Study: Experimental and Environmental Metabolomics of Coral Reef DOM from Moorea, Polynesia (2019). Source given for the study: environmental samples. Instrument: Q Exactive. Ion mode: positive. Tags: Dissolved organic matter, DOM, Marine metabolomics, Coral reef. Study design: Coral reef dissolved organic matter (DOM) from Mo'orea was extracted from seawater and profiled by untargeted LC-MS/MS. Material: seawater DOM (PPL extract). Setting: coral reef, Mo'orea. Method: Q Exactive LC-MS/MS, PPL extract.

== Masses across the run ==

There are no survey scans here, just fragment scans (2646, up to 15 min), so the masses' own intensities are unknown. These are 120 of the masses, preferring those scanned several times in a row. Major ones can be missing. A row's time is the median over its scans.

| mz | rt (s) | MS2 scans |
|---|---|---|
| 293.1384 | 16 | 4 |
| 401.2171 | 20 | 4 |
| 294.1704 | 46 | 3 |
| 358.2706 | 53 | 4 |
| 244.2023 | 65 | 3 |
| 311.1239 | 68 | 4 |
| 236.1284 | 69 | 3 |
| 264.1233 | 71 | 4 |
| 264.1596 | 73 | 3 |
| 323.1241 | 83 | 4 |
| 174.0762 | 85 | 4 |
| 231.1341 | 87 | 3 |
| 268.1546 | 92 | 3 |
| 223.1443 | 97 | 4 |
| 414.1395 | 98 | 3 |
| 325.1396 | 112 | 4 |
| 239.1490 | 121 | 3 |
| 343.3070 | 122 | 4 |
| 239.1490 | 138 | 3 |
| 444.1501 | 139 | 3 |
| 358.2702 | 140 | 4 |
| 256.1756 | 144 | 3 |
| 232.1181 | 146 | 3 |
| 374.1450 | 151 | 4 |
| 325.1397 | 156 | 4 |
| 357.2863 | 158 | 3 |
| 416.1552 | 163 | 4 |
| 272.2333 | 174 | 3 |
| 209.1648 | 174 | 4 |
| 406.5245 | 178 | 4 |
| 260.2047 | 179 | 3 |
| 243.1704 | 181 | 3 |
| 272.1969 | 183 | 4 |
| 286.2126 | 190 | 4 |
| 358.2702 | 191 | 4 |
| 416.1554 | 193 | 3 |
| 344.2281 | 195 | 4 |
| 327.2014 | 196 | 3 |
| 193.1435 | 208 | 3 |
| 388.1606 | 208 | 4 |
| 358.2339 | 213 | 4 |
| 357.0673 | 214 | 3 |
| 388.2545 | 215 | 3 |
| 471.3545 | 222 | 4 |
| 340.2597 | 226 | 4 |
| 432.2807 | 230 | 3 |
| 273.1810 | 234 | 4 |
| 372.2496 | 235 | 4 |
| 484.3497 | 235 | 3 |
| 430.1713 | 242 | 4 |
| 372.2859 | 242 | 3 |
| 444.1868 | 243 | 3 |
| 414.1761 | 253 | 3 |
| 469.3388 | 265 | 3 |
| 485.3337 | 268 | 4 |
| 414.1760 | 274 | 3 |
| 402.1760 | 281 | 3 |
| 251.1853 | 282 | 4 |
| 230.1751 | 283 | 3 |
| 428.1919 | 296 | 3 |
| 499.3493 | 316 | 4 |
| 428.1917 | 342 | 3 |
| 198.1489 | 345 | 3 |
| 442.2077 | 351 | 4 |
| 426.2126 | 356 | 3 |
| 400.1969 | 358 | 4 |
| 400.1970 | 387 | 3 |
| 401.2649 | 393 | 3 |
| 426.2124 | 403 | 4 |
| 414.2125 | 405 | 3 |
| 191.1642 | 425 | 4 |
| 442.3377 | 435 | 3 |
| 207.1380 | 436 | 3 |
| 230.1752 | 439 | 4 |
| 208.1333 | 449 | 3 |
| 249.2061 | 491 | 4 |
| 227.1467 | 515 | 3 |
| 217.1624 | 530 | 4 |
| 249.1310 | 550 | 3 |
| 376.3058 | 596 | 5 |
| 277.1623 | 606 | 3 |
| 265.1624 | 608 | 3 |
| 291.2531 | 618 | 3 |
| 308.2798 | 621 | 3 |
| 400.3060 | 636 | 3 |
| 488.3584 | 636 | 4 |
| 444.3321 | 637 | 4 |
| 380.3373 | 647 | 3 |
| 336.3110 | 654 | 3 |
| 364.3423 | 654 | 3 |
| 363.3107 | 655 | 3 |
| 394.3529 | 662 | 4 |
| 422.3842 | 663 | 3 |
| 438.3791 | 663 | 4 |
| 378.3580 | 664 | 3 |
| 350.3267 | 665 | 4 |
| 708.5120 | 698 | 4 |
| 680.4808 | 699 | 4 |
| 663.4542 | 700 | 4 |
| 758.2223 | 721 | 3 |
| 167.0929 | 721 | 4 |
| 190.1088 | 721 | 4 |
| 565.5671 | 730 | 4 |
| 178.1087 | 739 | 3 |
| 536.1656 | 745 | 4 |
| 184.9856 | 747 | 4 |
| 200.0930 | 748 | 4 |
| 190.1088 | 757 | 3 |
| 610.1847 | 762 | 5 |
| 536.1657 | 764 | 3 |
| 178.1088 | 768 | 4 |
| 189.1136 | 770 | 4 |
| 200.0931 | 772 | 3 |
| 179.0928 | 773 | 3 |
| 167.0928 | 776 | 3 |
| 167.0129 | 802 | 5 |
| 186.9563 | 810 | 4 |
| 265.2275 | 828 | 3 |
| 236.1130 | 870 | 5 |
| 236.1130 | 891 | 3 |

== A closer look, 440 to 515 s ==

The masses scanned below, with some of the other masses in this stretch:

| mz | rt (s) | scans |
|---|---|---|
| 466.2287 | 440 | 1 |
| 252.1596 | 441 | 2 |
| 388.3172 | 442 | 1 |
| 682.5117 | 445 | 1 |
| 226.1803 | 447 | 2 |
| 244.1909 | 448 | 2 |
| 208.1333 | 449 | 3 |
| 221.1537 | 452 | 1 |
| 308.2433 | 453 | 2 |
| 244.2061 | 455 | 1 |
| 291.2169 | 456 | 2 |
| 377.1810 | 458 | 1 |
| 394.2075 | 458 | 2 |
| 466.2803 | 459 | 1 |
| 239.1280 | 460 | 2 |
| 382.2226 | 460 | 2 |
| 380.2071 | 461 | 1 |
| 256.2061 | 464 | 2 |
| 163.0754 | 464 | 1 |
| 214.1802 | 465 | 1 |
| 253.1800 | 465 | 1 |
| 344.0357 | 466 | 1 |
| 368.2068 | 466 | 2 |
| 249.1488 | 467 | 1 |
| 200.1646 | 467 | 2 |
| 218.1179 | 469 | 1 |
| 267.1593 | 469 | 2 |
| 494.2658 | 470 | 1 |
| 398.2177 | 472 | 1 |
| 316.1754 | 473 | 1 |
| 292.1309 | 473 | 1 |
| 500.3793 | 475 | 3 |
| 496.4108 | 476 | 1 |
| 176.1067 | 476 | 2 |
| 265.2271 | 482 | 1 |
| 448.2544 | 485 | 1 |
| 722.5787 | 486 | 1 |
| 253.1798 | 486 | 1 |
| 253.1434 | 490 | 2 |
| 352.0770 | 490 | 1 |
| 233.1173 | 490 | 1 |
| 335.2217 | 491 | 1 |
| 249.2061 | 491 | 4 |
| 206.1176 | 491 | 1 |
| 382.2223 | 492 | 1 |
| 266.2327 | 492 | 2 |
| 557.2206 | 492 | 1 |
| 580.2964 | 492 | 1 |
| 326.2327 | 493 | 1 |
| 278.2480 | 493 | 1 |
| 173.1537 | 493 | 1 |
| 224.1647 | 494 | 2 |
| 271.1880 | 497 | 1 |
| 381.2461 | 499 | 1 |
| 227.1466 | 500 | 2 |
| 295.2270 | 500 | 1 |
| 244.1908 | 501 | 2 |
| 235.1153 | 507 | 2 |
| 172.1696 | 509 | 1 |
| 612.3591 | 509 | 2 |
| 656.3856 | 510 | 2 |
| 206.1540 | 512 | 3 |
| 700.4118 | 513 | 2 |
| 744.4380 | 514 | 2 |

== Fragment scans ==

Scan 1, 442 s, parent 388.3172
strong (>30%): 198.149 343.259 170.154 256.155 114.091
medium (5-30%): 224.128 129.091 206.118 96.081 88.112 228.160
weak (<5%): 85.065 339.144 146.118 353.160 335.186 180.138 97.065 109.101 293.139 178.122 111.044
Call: Ion formula probably C20H42N3O4+. (p = 0.55).
Peak formulas, by exact mass: 85.065 = C5H9O+ | 88.112 = C5H14N+ | 96.081 = C6H10N+ | 114.091 = C6H12NO+ | 129.091 = C7H13O2+ | 146.118 = C7H16NO2+ | 170.154 = C10H20NO+ | 198.149 = C11H20NO2+ | 206.118 = C12H16NO2+ | 228.160 = C12H22NO3+ | 343.259 = C18H35N2O4+ loss of C2H7N

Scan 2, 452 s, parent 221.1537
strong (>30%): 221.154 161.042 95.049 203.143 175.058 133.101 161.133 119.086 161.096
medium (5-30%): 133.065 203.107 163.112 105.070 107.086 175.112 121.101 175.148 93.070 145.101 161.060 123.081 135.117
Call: Likely formula C14H20O2 ([M+H]+, ion C14H21O2+). (p = 0.86).
Peak formulas, by exact mass: 93.070 = C7H9+ | 95.049 = C6H7O+ | 105.070 = C8H9+ | 107.086 = C8H11+ | 119.086 = C9H11+ | 121.101 = C9H13+ | 123.081 = C8H11O+ loss of C6H10O | 133.065 = C9H9O+ loss of C5H12O | 133.101 = C10H13+ loss of C4H8O2 | 135.117 = C10H15+ loss of C4H6O2 | 145.101 = C11H13+ loss of C3H8O2 | 161.096 = C11H13O+ loss of C3H8O | 161.133 = C12H17+ loss of C2H4O2 | 163.112 = C11H15O+ loss of C3H6O | 175.112 = C12H15O+ loss of C2H6O | 175.148 = C13H19+ loss of CH2O2 | 203.143 = C14H19O+ loss of H2O | 221.154 = C14H21O2+ (precursor)

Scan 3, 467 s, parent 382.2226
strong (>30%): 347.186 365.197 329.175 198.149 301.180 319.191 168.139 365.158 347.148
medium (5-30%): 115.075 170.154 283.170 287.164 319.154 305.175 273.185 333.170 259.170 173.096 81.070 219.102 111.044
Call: Ion formula C20H32NO6+; adduct and structure open. (p = 1.00).
Peak formulas, by exact mass: 81.070 = C6H9+ | 111.044 = C6H7O2+ | 115.075 = C6H11O2+ | 168.139 = C10H18NO+ | 170.154 = C10H20NO+ | 173.096 = C12H13O+ | 198.149 = C11H20NO2+ | 219.102 = C13H15O3+ | 259.170 = C17H23O2+ | 273.185 = C18H25O2+ | 283.170 = C19H23O2+ | 287.164 = C18H23O3+ | 301.180 = C19H25O3+ | 305.175 = C18H25O4+ loss of C2H7NO2 | 319.154 = C18H23O5+ | 319.191 = C19H27O4+ loss of CH5NO2 | 329.175 = C20H25O4+ loss of 2 H2O + NH3 | 333.170 = C19H25O5+ | 347.186 = C20H27O5+ loss of H2O + NH3 | 365.197 = C20H29O6+ loss of NH3

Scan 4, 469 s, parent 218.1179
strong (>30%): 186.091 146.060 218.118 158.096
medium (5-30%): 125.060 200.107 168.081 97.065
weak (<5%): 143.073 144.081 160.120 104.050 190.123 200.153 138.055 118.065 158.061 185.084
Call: Likely formula C13H15NO2 ([M+H]+, ion C13H16NO2+). (p = 0.77).
Peak formulas, by exact mass: 97.065 = C6H9O+ | 125.060 = C7H9O2+ loss of C6H7N | 146.060 = C9H8NO+ loss of C4H8O | 158.096 = C11H12N+ loss of C2H4O2 | 168.081 = C12H10N+ | 186.091 = C12H12NO+ loss of CH4O | 200.107 = C13H14NO+ loss of H2O | 218.118 = C13H16NO2+ (precursor)

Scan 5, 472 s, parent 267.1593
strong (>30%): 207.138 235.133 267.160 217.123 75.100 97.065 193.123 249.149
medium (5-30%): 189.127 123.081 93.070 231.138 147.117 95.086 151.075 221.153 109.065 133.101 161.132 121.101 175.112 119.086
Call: Ion formula C15H23O4+; adduct and structure open. (p = 1.00).
Peak formulas, by exact mass: 93.070 = C7H9+ | 95.086 = C7H11+ | 97.065 = C6H9O+ | 109.065 = C7H9O+ | 119.086 = C9H11+ | 121.101 = C9H13+ | 123.081 = C8H11O+ | 133.101 = C10H13+ | 147.117 = C11H15+ | 151.075 = C9H11O2+ | 161.132 = C12H17+ | 175.112 = C12H15O+ loss of C3H8O3 | 189.127 = C13H17O+ loss of C2H6O3 | 193.123 = C12H17O2+ loss of C3H6O2 | 207.138 = C13H19O2+ loss of C2H4O2 | 217.123 = C14H17O2+ | 221.153 = C14H21O2+ loss of CH2O2 | 231.138 = C15H19O2+ loss of 2 H2O | 235.133 = C14H19O3+ loss of CH4O | 249.149 = C15H21O3+ loss of H2O | 267.160 = C15H23O4+ (precursor)

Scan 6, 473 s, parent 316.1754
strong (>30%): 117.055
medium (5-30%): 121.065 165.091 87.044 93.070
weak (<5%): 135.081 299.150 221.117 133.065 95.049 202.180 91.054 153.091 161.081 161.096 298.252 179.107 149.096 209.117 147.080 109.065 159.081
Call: Likely formula C15H22O6 ([M+NH4]+, ion C15H26NO6+). (p = 0.98).
Peak formulas, by exact mass: 87.044 = C4H7O2+ | 93.070 = C7H9+ | 117.055 = C5H9O3+ | 121.065 = C8H9O+ | 135.081 = C9H11O+ | 165.091 = C10H13O2+ | 299.150 = C15H23O6+ loss of NH3
Structure candidates for C15H22O6 [M+NH4]+, most likely first: methyl 2-[2-[2-(2-phenoxyethoxy)ethoxy]ethoxy]acetate, COC(=O)COCCOCCOCCOc1ccccc1: 0.43 | not listed: 0.57

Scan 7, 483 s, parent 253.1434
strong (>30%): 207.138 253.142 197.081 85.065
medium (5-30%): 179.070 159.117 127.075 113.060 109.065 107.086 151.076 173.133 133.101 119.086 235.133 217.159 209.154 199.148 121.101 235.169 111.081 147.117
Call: Likely formula C14H20O4 ([M+H]+, ion C14H21O4+). (p = 0.88).
Peak formulas, by exact mass: 85.065 = C5H9O+ | 107.086 = C8H11+ | 109.065 = C7H9O+ | 111.081 = C7H11O+ | 113.060 = C6H9O2+ | 119.086 = C9H11+ | 121.101 = C9H13+ | 127.075 = C7H11O2+ | 133.101 = C10H13+ | 147.117 = C11H15+ | 151.076 = C9H11O2+ | 159.117 = C12H15+ loss of C2H6O4 | 173.133 = C13H17+ loss of CH4O4 | 179.070 = C10H11O3+ loss of C4H10O | 197.081 = C10H13O4+ loss of C4H8 | 207.138 = C13H19O2+ loss of CH2O2 | 209.154 = C13H21O2+ loss of CO2 | 235.133 = C14H19O3+ loss of H2O | 253.142 = C14H21O4+ (precursor)

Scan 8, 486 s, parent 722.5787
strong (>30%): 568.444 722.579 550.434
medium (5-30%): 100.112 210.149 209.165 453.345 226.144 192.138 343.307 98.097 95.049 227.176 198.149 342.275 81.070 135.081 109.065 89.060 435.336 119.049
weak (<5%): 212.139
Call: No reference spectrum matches. No formula scored well. Low-mass fragments fit 135.081 C9H11O+, 109.065 C7H9O+, 100.112 C6H14N+, 98.097 C6H12N+, 95.049 C6H7O+, 89.060 C4H9O2+, 81.070 C6H9+.

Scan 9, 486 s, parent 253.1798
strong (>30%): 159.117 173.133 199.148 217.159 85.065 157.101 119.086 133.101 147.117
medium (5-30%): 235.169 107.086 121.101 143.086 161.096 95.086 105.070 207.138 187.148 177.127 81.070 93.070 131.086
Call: Likely formula C15H24O3 ([M+H]+, ion C15H25O3+). (p = 0.84).
Peak formulas, by exact mass: 81.070 = C6H9+ | 85.065 = C5H9O+ | 93.070 = C7H9+ | 95.086 = C7H11+ | 105.070 = C8H9+ | 107.086 = C8H11+ | 119.086 = C9H11+ | 121.101 = C9H13+ | 131.086 = C10H11+ | 133.101 = C10H13+ | 147.117 = C11H15+ | 157.101 = C12H13+ | 159.117 = C12H15+ | 173.133 = C13H17+ | 177.127 = C12H17O+ loss of C3H8O2 | 187.148 = C14H19+ | 199.148 = C15H19+ loss of 3 H2O | 207.138 = C13H19O2+ loss of C2H6O | 217.159 = C15H21O+ loss of 2 H2O | 235.169 = C15H23O2+ loss of H2O

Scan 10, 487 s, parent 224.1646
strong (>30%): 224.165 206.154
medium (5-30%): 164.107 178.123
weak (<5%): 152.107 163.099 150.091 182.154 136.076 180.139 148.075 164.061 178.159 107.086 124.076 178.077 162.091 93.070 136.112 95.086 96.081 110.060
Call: Ion formula C13H22NO2+; adduct and structure open. (p = 1.00).
Peak formulas, by exact mass: 150.091 = C9H12NO+ loss of C4H10O | 152.107 = C9H14NO+ loss of C4H8O | 164.107 = C10H14NO+ loss of C3H8O | 178.123 = C11H16NO+ loss of C2H6O | 182.154 = C11H20NO+ loss of C2H2O | 206.154 = C13H20NO+ loss of H2O | 224.165 = C13H22NO2+ (precursor)

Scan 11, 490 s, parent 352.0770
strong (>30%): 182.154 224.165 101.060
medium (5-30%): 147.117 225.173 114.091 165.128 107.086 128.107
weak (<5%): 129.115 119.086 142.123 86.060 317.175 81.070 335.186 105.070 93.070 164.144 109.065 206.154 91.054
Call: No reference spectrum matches. No formula scored well. Low-mass fragments fit 147.117 C11H15+, 128.107 C7H14NO+, 114.091 C6H12NO+, 107.086 C8H11+, 101.060 C5H9O2+.

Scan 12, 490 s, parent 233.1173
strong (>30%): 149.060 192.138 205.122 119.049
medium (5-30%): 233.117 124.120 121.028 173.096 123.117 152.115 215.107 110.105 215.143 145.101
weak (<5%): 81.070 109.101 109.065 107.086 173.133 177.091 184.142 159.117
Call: Ion formula C14H17O3+; adduct and structure open. (p = 1.00). Class: Organooxygen compounds.
Peak formulas, by exact mass: 81.070 = C6H9+ | 107.086 = C8H11+ | 109.065 = C7H9O+ | 109.101 = C8H13+ | 119.049 = C8H7O+ | 121.028 = C7H5O2+ | 145.101 = C11H13+ loss of C3H4O3 | 149.060 = C9H9O2+ loss of C5H8O | 173.096 = C12H13O+ loss of C2H4O2 | 177.091 = C11H13O2+ loss of C3H4O | 205.122 = C13H17O2+ loss of CO | 215.107 = C14H15O2+ loss of H2O | 233.117 = C14H17O3+ (precursor)

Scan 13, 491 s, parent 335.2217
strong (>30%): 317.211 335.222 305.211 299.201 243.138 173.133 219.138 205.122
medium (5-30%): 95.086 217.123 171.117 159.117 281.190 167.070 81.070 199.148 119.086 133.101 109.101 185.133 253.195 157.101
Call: Likely formula C20H30O4 ([M+H]+, ion C20H31O4+). (p = 0.83).
Peak formulas, by exact mass: 81.070 = C6H9+ | 95.086 = C7H11+ | 109.101 = C8H13+ | 119.086 = C9H11+ | 133.101 = C10H13+ | 157.101 = C12H13+ | 159.117 = C12H15+ | 167.070 = C9H11O3+ | 171.117 = C13H15+ | 173.133 = C13H17+ | 185.133 = C14H17+ | 199.148 = C15H19+ | 205.122 = C13H17O2+ | 217.123 = C14H17O2+ | 219.138 = C14H19O2+ | 253.195 = C19H25+ | 281.190 = C20H25O+ loss of 3 H2O | 299.201 = C20H27O2+ loss of 2 H2O | 305.211 = C19H29O3+ loss of CH2O | 317.211 = C20H29O3+ loss of H2O | 335.222 = C20H31O4+ (precursor)

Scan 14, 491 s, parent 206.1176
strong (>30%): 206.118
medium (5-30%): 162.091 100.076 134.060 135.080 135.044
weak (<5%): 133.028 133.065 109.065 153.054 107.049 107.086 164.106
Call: Ion formula C12H16NO2+; adduct and structure open. Possibly formed in the source. (p = 1.00).
Peak formulas, by exact mass: 100.076 = C5H10NO+ | 109.065 = C7H9O+ loss of C5H7NO | 133.028 = C8H5O2+ loss of C4H11N | 133.065 = C9H9O+ loss of C3H7NO | 134.060 = C8H8NO+ loss of C4H8O | 135.044 = C8H7O2+ loss of C4H9N | 135.080 = C9H11O+ loss of C3H5NO | 162.091 = C10H12NO+ loss of C2H4O | 206.118 = C12H16NO2+ (precursor)

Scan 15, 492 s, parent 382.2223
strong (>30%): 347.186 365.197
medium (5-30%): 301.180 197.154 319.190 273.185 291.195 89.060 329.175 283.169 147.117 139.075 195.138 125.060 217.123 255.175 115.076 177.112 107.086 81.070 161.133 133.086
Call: Likely formula C20H28O6 ([M+NH4]+, ion C20H32NO6+). (p = 0.98).
Peak formulas, by exact mass: 81.070 = C6H9+ | 89.060 = C4H9O2+ | 107.086 = C8H11+ | 115.076 = C6H11O2+ | 125.060 = C7H9O2+ | 133.086 = C6H13O3+ | 139.075 = C8H11O2+ | 147.117 = C11H15+ | 161.133 = C12H17+ | 177.112 = C8H17O4+ | 195.138 = C12H19O2+ | 197.154 = C12H21O2+ | 217.123 = C14H17O2+ | 255.175 = C18H23O+ | 273.185 = C18H25O2+ | 283.169 = C19H23O2+ | 291.195 = C18H27O3+ loss of C2H5NO3 | 301.180 = C19H25O3+ | 319.190 = C19H27O4+ loss of CH5NO2 | 329.175 = C20H25O4+ loss of 2 H2O + NH3 | 347.186 = C20H27O5+ loss of H2O + NH3 | 365.197 = C20H29O6+ loss of NH3

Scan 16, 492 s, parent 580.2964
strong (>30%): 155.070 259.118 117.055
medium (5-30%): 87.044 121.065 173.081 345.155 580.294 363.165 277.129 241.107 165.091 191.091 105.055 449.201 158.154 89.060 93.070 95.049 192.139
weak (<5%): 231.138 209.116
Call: Ion formula C26H46NO13+; adduct and structure open. (p = 0.96).
Peak formulas, by exact mass: 87.044 = C4H7O2+ | 89.060 = C4H9O2+ | 93.070 = C7H9+ | 95.049 = C6H7O+ | 105.055 = C4H9O3+ | 117.055 = C5H9O3+ | 121.065 = C8H9O+ | 155.070 = C8H11O3+ | 158.154 = C9H20NO+ | 165.091 = C10H13O2+ | 173.081 = C8H13O4+ | 191.091 = C8H15O5+ | 192.139 = C12H18NO+ | 231.138 = C15H19O2+ | 241.107 = C12H17O5+ | 259.118 = C12H19O6+ | 277.129 = C12H21O7+ | 345.155 = C16H25O8+ | 363.165 = C16H27O9+ | 449.201 = C20H33O11+ | 580.294 = C26H46NO13+ (precursor)

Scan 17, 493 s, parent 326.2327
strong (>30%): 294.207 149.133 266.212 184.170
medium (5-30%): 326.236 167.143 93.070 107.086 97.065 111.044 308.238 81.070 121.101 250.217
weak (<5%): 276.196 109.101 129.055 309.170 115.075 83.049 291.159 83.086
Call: Ion formula C18H32NO4+; adduct and structure open. (p = 1.00).
Peak formulas, by exact mass: 81.070 = C6H9+ | 93.070 = C7H9+ | 97.065 = C6H9O+ | 107.086 = C8H11+ | 111.044 = C6H7O2+ | 121.101 = C9H13+ | 149.133 = C11H17+ | 167.143 = C11H19O+ | 184.170 = C11H22NO+ | 250.217 = C16H28NO+ loss of C2H4O3 | 266.212 = C16H28NO2+ loss of C2H4O2 | 276.196 = C17H26NO2+ | 294.207 = C17H28NO3+ loss of CH4O | 326.236 = C18H32NO4+ (precursor)

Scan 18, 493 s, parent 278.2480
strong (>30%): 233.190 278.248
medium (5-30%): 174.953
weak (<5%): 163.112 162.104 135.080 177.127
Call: Ion formula C18H32NO+; adduct and structure open. (p = 1.00). Class: Benzene and substituted derivatives.
Peak formulas, by exact mass: 163.112 = C11H15O+ | 233.190 = C16H25O+ loss of C2H7N | 278.248 = C18H32NO+ (precursor)

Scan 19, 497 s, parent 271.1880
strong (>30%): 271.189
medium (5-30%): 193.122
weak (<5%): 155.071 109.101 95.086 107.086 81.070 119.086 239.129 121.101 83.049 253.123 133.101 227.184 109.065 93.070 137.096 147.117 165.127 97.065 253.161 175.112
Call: Likely formula C13H28O4 ([M+Na]+, ion C13H28NaO4+). (p = 0.92). Class: Organooxygen compounds. Another ion of the same compound would help confirm this.
Peak formulas, by exact mass: 81.070 = C6H9+ | 83.049 = C5H7O+ | 93.070 = C7H9+ | 95.086 = C7H11+ | 97.065 = C6H9O+ | 107.086 = C8H11+ | 109.065 = C7H9O+ | 109.101 = C8H13+ | 119.086 = C9H11+ | 121.101 = C9H13+ | 133.101 = C10H13+ | 137.096 = C9H13O+ | 147.117 = C11H15+ | 165.127 = C11H17O+ | 271.189 = C13H28NaO4+ (precursor)

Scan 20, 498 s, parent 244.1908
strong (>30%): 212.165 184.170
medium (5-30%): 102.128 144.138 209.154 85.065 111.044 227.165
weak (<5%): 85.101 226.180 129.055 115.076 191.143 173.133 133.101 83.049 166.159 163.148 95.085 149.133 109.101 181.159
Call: Ion formula C13H26NO3+; adduct and structure open. (p = 1.00). Class: Fatty Acyls.
Peak formulas, by exact mass: 85.065 = C5H9O+ | 85.101 = C6H13+ | 102.128 = C6H16N+ | 111.044 = C6H7O2+ | 144.138 = C8H18NO+ | 184.170 = C11H22NO+ loss of C2H4O2 | 209.154 = C13H21O2+ loss of H2O + NH3 | 212.165 = C12H22NO2+ loss of CH4O | 226.180 = C13H24NO2+ loss of H2O | 227.165 = C13H23O3+ loss of NH3

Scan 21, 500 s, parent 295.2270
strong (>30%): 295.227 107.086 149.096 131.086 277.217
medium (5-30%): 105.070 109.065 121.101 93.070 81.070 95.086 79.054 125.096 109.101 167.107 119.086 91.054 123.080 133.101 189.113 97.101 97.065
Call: Ion formula C18H31O3+; adduct and structure open. (p = 1.00).
Peak formulas, by exact mass: 79.054 = C6H7+ | 81.070 = C6H9+ | 91.054 = C7H7+ | 93.070 = C7H9+ | 95.086 = C7H11+ | 97.065 = C6H9O+ | 97.101 = C7H13+ | 105.070 = C8H9+ | 107.086 = C8H11+ | 109.065 = C7H9O+ | 109.101 = C8H13+ | 119.086 = C9H11+ | 121.101 = C9H13+ | 123.080 = C8H11O+ | 125.096 = C8H13O+ | 131.086 = C10H11+ | 133.101 = C10H13+ | 149.096 = C10H13O+ | 167.107 = C10H15O2+ | 277.217 = C18H29O2+ loss of H2O | 295.227 = C18H31O3+ (precursor)

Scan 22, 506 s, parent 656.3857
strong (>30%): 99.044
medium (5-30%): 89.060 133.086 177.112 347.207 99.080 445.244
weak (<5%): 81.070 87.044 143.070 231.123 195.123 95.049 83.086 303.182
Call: Likely formula C30H54O14 ([M+NH4]+, ion C30H58NO14+). (p = 0.98). Class: Carboxylic acids and derivatives.
Peak formulas, by exact mass: 81.070 = C6H9+ | 87.044 = C4H7O2+ | 89.060 = C4H9O2+ | 99.044 = C5H7O2+ | 99.080 = C6H11O+ | 133.086 = C6H13O3+ | 177.112 = C8H17O4+ | 347.207 = C17H31O7+

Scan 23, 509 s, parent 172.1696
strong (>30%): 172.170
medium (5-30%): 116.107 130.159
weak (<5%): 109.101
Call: Likely formula C10H21NO ([M+H]+, ion C10H22NO+). (p = 0.98). Class: Carboxylic acids and derivatives.
Peak formulas, by exact mass: 116.107 = C6H14NO+ loss of C4H8 | 130.159 = C8H20N+ loss of C2H2O | 172.170 = C10H22NO+ (precursor)
Structure candidates for C10H21NO [M+H]+, most likely first: N,N-Dibutylacetamide, CCCCN(CCCC)C(C)=O: 0.17 | not listed: 0.83

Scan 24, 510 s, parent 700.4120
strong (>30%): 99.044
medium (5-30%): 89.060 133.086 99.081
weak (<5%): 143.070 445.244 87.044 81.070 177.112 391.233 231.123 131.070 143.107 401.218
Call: Likely formula C32H58O15 ([M+NH4]+, ion C32H62NO15+). (p = 0.99). Class: Carboxylic acids and derivatives.
Peak formulas, by exact mass: 89.060 = C4H9O2+ | 99.044 = C5H7O2+ | 99.081 = C6H11O+ | 133.086 = C6H13O3+

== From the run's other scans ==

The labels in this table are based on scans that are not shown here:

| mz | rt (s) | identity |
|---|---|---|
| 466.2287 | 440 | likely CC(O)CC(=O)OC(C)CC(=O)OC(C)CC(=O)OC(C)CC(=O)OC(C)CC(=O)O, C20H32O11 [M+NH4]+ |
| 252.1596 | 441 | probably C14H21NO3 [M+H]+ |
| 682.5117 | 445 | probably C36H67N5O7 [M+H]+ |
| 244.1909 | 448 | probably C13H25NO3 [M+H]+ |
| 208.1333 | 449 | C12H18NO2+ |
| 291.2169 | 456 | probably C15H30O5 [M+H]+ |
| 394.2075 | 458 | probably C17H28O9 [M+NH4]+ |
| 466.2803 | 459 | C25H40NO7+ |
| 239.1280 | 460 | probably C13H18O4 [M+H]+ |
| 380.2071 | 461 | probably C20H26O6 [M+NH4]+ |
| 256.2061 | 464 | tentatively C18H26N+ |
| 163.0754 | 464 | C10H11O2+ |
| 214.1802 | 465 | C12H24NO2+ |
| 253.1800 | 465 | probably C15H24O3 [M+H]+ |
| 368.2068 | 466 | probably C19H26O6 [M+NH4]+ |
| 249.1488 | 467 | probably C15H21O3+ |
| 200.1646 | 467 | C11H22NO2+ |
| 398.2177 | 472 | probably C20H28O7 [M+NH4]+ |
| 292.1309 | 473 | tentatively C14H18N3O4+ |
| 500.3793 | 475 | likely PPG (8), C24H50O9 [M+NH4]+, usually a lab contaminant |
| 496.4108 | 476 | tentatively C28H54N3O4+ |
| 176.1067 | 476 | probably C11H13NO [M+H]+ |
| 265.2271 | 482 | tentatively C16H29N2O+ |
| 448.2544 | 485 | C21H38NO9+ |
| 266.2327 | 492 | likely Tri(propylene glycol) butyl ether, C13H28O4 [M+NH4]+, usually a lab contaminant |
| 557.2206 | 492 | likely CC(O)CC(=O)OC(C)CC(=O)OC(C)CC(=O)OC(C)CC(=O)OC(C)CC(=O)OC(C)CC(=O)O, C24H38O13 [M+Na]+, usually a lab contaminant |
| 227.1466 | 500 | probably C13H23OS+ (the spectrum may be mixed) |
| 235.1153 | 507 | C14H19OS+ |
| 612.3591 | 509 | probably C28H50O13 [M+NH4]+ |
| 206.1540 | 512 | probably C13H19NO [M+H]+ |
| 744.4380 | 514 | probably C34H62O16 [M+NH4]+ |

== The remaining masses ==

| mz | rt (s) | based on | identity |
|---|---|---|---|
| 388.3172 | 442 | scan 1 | tentatively C20H42N3O4+ |
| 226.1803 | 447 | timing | probably [M+H-H2O]+ of the molecule that gives 244.1909 (C13H25NO3) |
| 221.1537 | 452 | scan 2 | probably C14H20O2 [M+H]+ |
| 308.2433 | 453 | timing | probably [M+NH4]+ of the molecule that gives 291.2169 (C15H30O5) |
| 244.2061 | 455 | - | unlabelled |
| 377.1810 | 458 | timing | probably [M+H]+ of the molecule that gives 394.2075 (C17H28O9) |
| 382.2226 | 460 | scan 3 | C20H32NO6+ |
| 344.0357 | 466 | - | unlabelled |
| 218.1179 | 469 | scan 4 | probably C13H15NO2 [M+H]+ |
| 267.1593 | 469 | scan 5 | C15H23O4+ |
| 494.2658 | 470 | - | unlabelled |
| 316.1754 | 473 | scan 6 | probably C15H22O6 [M+NH4]+ |
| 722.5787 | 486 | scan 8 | unlabelled |
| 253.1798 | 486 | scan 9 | probably C15H24O3 [M+H]+ |
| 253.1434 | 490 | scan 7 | probably C14H20O4 [M+H]+ |
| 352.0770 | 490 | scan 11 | unlabelled |
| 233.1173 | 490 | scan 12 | C14H17O3+ |
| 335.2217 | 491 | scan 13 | probably C20H30O4 [M+H]+ |
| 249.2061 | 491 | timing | probably [M+H]+ of the molecule that gives 266.2327 (likely Tri(propylene glycol) butyl ether), usually a lab contaminant |
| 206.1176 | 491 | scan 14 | C12H16NO2+ |
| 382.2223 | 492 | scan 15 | probably C20H28O6 [M+NH4]+ |
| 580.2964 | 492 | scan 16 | C26H46NO13+ |
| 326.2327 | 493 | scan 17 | C18H32NO4+ |
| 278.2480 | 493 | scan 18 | C18H32NO+ |
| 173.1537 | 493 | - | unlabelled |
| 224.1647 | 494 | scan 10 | C13H22NO2+ |
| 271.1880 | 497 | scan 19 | probably C13H28O4 [M+Na]+ |
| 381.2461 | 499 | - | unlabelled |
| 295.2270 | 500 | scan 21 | C18H31O3+ |
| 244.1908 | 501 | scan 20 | C13H26NO3+ |
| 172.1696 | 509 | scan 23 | probably C10H21NO [M+H]+ |
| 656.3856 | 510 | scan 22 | probably C30H54O14 [M+NH4]+ |
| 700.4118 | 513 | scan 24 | probably C32H58O15 [M+NH4]+ |

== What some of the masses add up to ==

- At 448 s, 2 masses probably come from one molecule, C13H25NO3: 244.1909 [M+H]+ and 226.1803 [M+H-H2O]+.
- At 456 s, 2 masses probably come from one molecule, C15H30O5: 291.2169 [M+H]+ and 308.2433 [M+NH4]+.
- At 458 s, 2 masses probably come from one molecule, C17H28O9: 394.2075 [M+NH4]+ and 377.1810 [M+H]+.
- At 492 s, 2 masses probably come from one molecule, likely Tri(propylene glycol) butyl ether (C13H28O4), usually a lab contaminant: 266.2327 [M+NH4]+ and 249.2061 [M+H]+.